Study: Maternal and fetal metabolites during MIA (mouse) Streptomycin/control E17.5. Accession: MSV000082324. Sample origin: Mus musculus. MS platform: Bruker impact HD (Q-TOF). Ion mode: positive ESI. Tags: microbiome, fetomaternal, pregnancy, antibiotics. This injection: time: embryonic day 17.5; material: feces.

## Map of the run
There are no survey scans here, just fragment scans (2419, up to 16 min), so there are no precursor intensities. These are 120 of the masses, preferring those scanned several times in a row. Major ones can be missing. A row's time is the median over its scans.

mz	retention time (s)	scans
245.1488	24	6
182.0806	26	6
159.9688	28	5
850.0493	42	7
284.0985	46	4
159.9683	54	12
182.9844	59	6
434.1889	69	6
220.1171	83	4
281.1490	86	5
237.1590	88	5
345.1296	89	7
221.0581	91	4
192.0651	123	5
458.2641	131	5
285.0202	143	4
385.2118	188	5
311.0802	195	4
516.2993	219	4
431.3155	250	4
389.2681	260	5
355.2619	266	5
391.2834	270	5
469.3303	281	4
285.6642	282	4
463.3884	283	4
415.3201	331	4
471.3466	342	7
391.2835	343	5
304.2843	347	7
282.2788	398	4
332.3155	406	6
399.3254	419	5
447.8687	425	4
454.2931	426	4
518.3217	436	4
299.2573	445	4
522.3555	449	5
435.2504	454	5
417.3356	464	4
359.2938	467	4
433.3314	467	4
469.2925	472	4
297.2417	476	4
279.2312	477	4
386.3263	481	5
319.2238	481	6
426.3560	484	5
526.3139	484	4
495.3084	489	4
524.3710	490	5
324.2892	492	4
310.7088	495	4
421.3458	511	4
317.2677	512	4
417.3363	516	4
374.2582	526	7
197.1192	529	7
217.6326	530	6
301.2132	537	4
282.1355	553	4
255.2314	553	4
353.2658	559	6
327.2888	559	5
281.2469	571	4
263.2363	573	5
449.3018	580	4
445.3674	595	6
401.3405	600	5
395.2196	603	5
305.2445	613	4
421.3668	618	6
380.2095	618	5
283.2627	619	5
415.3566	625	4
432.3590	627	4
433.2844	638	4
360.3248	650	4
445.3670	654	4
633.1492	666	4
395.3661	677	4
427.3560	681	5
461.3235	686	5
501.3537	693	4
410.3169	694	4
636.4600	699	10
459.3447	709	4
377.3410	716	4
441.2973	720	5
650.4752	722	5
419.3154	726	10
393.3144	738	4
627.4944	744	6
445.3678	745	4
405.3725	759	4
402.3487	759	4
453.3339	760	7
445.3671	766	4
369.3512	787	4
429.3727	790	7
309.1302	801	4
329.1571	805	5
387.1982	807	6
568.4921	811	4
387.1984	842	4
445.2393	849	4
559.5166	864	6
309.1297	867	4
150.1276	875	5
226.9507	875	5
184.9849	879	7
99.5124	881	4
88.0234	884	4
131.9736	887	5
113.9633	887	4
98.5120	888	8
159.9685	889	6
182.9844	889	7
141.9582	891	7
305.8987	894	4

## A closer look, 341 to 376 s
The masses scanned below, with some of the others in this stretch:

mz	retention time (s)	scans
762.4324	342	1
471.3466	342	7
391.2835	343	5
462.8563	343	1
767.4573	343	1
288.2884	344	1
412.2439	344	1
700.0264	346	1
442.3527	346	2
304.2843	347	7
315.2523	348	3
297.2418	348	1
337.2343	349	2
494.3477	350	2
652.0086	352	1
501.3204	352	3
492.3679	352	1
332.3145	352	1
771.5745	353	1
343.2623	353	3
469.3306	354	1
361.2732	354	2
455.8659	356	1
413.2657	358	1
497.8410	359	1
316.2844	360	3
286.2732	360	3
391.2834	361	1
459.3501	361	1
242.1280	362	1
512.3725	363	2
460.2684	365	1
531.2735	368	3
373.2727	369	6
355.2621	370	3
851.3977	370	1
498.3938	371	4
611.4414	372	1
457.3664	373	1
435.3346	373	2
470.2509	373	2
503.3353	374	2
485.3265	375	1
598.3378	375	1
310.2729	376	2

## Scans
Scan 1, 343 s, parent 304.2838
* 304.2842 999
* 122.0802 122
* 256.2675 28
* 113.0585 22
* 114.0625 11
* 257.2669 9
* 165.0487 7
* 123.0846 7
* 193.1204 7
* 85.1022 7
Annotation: Ion formula probably C17H38NO3+. This scan alone may not settle the call.
Peak assignments: 113.0585 = C6H9O2+; 122.0802 = C4H12NO3+; 304.2842 = precursor

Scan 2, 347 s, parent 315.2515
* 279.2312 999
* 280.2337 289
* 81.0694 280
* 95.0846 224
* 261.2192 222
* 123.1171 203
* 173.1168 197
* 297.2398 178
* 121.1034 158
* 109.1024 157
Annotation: Ion formula probably C18H35O4+. Another ion of the same compound would help confirm this.
Peak assignments: 81.0694 = C6H9+; 95.0846 = C7H11+; 123.1171 = C9H15+; 173.1168 = C9H17O3+; 279.2312 = C18H31O2+ (2 H2O lost)

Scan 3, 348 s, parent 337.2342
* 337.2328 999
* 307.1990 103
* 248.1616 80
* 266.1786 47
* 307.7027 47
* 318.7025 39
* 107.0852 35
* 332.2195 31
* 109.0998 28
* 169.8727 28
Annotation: The ion is C18H34NaO4+. Another ion of the same compound would help confirm this.

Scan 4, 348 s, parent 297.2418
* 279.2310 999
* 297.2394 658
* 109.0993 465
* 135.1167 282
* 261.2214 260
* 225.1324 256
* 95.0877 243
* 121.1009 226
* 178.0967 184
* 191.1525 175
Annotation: Precursor loses H2O to 279.2310, 2 H2O to 261.2214. Small ions: 135.1167 C10H15+, 121.1009 C9H13+.

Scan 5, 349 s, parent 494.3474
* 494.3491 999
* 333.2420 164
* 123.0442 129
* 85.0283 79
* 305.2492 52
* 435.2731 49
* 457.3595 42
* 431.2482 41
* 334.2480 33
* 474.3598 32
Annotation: Ion formula probably C28H48NO6+.
Peak assignments: 85.0283 = C4H5O2+; 123.0442 = C7H7O2+; 333.2420 = C21H33O3+; 435.2731 = C25H39O6+ (C3H9N lost); 494.3491 = precursor

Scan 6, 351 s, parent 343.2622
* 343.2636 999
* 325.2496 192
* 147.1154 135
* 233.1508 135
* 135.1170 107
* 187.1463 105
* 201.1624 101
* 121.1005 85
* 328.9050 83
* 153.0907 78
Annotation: The ion is C23H35O2+.

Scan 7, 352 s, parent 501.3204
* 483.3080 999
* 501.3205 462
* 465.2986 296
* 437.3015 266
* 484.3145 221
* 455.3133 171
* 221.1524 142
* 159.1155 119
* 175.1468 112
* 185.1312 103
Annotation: The ion is C30H45O6+.
Peak assignments: 159.1155 = C12H15+; 175.1468 = C13H19+; 185.1312 = C14H17+; 221.1524 = C14H21O2+; 455.3133 = C29H43O4+ (CH2O2 lost); 465.2986 = C30H41O4+ (2 H2O lost); 483.3080 = C30H43O5+ (H2O lost); 501.3205 = precursor

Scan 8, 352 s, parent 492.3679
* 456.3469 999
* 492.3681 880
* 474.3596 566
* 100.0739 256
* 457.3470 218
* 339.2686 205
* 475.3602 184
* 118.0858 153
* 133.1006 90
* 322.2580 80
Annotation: Precursor loses 2 H2O to 456.3469. Small ions: 133.1006 C10H13+, 118.0858 C5H12NO2+.

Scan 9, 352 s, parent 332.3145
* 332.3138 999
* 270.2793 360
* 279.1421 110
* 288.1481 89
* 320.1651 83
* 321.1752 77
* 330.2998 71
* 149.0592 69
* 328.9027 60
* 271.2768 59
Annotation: The ion is C19H42NO3+. This scan alone may not settle the call.

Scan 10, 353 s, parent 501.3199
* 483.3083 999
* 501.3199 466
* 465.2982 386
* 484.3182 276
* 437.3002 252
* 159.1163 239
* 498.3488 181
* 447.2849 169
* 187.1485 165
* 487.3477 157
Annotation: The ion is C30H45O6+. This scan alone may not settle the call.
Structure candidates for C30H44O6 [M+H]+, most likely first: 0.13 Ganolucidic acid D, CC(=CC(O)CC(C)C1CC(O)C2(C)C3=C(C(=O)CC12C)C1(C)CCC(=O)C(C)(C)C1CC3)C(=O)O; 0.05 3,19-Dihydroxy-6,23-dioxo-12-ursen-28-oic acid, CC1CCC2(C(=O)O)CCC3(C)C(=CCC4C5(C)CCC(O)C(C)(C=O)C5C(=O)CC43C)C2C1(C)O; 0.82 other
Peak assignments: 159.1163 = C12H15+; 187.1485 = C14H19+; 465.2982 = C30H41O4+ (2 H2O lost); 483.3083 = C30H43O5+ (H2O lost); 484.3182 = C30H44O5+•; 501.3199 = precursor

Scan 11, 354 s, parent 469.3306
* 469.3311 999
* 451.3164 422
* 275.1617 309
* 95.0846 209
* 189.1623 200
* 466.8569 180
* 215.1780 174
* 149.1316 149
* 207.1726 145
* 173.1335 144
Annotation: Ion formula probably C30H45O4+. This scan alone may not settle the call.

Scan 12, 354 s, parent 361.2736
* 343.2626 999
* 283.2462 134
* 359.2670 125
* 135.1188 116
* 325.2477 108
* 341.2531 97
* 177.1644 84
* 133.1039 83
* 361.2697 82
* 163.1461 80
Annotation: The ion is C23H37O3+.
Peak assignments: 343.2626 = C23H35O2+ (H2O lost)

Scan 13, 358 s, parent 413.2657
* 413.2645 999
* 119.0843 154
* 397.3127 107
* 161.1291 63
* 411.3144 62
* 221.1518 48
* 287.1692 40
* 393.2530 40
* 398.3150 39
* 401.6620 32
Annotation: Ion formula probably C24H38NaO4+.

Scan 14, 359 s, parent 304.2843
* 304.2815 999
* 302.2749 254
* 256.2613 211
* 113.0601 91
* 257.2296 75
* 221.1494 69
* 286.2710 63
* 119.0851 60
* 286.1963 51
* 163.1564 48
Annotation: No annotation.

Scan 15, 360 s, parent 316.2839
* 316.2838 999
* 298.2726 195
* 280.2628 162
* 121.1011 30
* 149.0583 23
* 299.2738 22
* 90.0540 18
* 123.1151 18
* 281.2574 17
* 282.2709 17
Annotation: C18H38NO3+; most likely C18H37NO3 as [M+H]+. No structure assigned.
Peak assignments: 90.0540 = C3H8NO2+; 121.1011 = C9H13+; 280.2628 = C18H34NO+ (2 H2O lost); 298.2726 = C18H36NO2+ (H2O lost); 316.2838 = precursor

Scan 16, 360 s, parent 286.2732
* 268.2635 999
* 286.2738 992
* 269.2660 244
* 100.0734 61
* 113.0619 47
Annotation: C17H36NO2+; most likely C17H35NO2 as [M+H]+. No structure assigned. This scan alone may not settle the call.
Peak assignments: 268.2635 = C17H34NO+ (H2O lost); 286.2738 = precursor

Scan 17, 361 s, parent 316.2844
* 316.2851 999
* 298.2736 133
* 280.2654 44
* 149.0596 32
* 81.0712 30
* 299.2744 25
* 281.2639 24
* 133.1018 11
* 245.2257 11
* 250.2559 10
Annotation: C18H38NO3+; most likely C18H37NO3 as [M+H]+. No structure assigned.

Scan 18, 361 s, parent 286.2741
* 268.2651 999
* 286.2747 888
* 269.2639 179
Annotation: The ion is C17H36NO2+. This scan alone may not settle the call.

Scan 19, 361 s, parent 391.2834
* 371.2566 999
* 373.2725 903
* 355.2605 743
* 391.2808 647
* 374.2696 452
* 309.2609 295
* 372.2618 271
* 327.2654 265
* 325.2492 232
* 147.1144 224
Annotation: The ion is C24H39O4+.

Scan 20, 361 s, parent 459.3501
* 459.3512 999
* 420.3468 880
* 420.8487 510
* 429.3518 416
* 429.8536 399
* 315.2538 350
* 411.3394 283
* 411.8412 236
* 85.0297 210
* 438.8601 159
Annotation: Unassigned.

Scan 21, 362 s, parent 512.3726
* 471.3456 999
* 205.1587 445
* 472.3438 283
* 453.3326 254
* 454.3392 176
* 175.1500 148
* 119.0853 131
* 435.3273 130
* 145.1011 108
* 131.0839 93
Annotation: Ion formula probably C32H50NO4+. Another ion of the same compound would help confirm this.
Peak assignments: 119.0853 = C9H11+; 145.1011 = C11H13+; 205.1587 = C14H21O+; 471.3456 = C30H47O4+ (C2H3N lost)

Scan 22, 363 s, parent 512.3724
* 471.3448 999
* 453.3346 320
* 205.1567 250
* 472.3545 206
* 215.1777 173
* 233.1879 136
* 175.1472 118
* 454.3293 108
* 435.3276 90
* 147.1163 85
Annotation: Ion formula probably C32H50NO4+. Another ion of the same compound would help confirm this.
Peak assignments: 147.1163 = C11H15+; 175.1472 = C13H19+; 453.3346 = C30H45O3+ (C2H5NO lost); 454.3293 = C29H44NO3+ (C3H6O lost); 471.3448 = C30H47O4+ (C2H3N lost); 472.3545 = C30H48O4+•

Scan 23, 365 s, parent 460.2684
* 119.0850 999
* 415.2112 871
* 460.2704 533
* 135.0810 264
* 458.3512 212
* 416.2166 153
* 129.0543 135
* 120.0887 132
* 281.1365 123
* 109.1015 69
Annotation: Precursor loses C2H7N to 415.2112. Small ions: 129.0543 C6H9O3+, 119.0850 C9H11+, 109.1015 C8H13+.

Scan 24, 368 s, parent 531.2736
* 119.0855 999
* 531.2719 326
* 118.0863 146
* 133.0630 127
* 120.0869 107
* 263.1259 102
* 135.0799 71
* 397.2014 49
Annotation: Small ions: 135.0799 C9H11O+, 119.0855 C9H11+, 118.0863 C5H12NO2+.

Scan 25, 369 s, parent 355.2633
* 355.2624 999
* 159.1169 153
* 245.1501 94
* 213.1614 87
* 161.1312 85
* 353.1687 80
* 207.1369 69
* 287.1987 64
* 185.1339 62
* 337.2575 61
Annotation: Ion formula probably C24H35O2+. This scan alone may not settle the call.

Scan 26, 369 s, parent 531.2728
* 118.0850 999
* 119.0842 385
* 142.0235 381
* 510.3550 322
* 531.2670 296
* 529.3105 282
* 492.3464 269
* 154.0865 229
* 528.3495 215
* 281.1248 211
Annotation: Small ions: 154.0865 C8H12NO2+.

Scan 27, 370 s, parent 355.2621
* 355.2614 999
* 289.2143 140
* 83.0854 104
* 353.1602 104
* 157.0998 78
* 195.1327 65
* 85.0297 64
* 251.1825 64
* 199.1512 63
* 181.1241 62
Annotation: Ion formula probably C24H35O2+.

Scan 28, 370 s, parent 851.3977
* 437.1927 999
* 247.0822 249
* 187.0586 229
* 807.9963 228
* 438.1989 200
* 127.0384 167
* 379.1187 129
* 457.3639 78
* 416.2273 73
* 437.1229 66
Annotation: The ion is C48H60NaO12+.
Peak assignments: 127.0384 = C6H7O3+; 187.0586 = C8H11O5+; 379.1187 = C13H24NaO11+; 437.1229 = C24H21O8+; 437.1927 = C24H30NaO6+; 457.3639 = C28H50NaO3+

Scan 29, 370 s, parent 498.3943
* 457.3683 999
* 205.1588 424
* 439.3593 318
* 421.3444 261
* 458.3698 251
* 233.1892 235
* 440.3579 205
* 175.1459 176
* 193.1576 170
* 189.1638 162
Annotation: Ion formula probably C32H52NO3+.

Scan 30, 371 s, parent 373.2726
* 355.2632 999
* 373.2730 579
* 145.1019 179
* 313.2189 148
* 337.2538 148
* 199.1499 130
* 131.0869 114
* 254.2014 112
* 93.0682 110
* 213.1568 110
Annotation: The ion is C24H37O3+. Likely class: Steroids and steroid derivatives.
Peak assignments: 254.2014 = C19H26+•; 355.2632 = C24H35O2+ (H2O lost); 373.2730 = precursor

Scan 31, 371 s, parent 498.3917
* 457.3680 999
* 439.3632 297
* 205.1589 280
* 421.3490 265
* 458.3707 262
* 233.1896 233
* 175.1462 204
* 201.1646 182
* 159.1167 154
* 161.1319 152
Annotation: Tentative formulas, best first: C32H52NO3+, score 0.14. Small ions: 161.1319 C12H17+, 159.1167 C12H15+.

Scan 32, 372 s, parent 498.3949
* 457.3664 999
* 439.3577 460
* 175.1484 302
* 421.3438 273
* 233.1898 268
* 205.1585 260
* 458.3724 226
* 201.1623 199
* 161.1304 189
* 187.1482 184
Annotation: Ion formula probably C32H52NO3+.
Peak assignments: 175.1484 = C13H19+; 187.1482 = C14H19+; 201.1623 = C15H21+; 205.1585 = C14H21O+; 233.1898 = C16H25O+; 421.3438 = C30H45O+ (C2H7NO2 lost); 457.3664 = C30H49O3+ (C2H3N lost)

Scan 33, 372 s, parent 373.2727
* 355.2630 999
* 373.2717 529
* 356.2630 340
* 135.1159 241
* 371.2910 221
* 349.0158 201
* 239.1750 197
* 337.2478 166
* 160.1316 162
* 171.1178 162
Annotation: The ion is C24H37O3+.

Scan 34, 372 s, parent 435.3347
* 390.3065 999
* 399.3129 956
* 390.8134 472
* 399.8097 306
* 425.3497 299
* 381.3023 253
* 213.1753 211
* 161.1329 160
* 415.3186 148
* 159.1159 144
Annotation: Precursor loses 2 H2O to 399.3129, 3 H2O to 381.3023. Small ions: 159.1159 C12H15+.

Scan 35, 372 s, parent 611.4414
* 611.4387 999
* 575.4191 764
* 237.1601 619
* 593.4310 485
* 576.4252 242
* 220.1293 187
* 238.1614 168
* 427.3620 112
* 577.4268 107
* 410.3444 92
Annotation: Ion formula probably C37H59N2O5+.
Peak assignments: 237.1601 = C13H21N2O2+; 575.4191 = C37H55N2O3+ (2 H2O lost); 593.4310 = C37H57N2O4+ (H2O lost); 611.4387 = precursor

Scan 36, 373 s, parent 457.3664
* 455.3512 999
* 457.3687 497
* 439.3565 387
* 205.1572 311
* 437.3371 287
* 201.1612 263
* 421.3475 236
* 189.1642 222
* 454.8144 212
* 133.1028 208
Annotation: C30H49O3+; most likely C30H48O3 as [M+H]+. No structure assigned.

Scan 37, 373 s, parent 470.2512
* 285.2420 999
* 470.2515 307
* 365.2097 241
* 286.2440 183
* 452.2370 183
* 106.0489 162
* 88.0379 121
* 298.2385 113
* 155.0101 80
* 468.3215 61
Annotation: Tentatively the lipid LPS 14:0 (C20H40NO9P, [M+H]+). This scan alone may not settle the call.
Peak assignments: 106.0489 = C3H8NO3+; 155.0101 = C3H8O5P+; 285.2420 = C17H33O3+; 470.2515 = precursor

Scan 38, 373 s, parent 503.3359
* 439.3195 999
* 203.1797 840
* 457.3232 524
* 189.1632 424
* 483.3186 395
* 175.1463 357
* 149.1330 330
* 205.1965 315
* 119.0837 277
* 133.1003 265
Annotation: The ion is C30H47O6+.

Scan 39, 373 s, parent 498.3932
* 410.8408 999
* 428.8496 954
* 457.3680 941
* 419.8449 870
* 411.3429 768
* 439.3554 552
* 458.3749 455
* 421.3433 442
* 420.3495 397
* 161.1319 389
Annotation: Ion formula probably C32H52NO3+. This scan alone may not settle the call.

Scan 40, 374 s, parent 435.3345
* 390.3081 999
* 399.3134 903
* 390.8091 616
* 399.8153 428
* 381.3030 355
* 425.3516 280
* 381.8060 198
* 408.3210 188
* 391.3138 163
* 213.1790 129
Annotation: Precursor loses 2 H2O to 399.3134, 3 H2O to 381.3030.

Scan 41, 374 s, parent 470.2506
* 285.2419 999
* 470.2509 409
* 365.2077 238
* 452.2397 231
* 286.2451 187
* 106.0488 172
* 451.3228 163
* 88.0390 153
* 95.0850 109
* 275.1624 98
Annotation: Tentatively the lipid LPS 14:0 (C20H40NO9P, [M+H]+).
Peak assignments: 88.0390 = C3H6NO2+; 95.0850 = C7H11+; 106.0488 = C3H8NO3+; 275.1624 = C17H23O3+; 285.2419 = C17H33O3+; 365.2077 = C17H34O6P+; 452.2397 = C20H39NO8P+ (H2O lost); 470.2509 = precursor

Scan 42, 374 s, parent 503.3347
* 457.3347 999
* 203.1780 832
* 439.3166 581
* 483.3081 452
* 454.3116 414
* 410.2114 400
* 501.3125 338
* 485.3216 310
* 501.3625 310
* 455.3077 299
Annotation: Ion formula probably C30H47O6+.

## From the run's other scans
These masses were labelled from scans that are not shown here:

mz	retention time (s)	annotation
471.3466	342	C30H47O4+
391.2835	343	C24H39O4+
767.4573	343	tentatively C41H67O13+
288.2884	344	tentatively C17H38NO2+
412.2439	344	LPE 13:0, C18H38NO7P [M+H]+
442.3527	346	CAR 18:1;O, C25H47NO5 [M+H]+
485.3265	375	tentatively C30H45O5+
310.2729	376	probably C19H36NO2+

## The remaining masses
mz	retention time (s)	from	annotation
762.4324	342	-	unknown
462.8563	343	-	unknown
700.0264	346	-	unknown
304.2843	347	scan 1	tentatively C17H38NO3+
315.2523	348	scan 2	tentatively C18H35O4+
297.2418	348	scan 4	unknown
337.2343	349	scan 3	probably C18H34NaO4+
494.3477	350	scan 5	tentatively C28H48NO6+
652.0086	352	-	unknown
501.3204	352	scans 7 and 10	C30H45O6+
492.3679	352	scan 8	unknown
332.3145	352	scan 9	probably C19H42NO3+
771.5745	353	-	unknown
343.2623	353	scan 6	probably C23H35O2+
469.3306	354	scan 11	tentatively C30H45O4+
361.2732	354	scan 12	C23H37O3+
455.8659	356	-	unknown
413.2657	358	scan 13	tentatively C24H38NaO4+
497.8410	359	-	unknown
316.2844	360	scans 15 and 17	probably C18H37NO3 [M+H]+
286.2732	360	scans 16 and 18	probably C17H35NO2 [M+H]+
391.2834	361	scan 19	probably C24H39O4+
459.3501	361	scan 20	unknown
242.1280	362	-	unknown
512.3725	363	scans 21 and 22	tentatively C32H50NO4+
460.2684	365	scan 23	unknown
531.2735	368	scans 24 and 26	unknown
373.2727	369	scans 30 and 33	C24H37O3+
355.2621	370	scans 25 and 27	tentatively C24H35O2+
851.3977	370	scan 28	C48H60NaO12+
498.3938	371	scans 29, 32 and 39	tentatively C32H52NO3+
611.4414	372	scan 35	tentatively C37H59N2O5+
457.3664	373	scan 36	probably C30H48O3 [M+H]+
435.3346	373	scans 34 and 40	unknown
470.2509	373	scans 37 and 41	tentatively LPS 14:0, C20H40NO9P [M+H]+
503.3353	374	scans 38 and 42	probably C30H47O6+
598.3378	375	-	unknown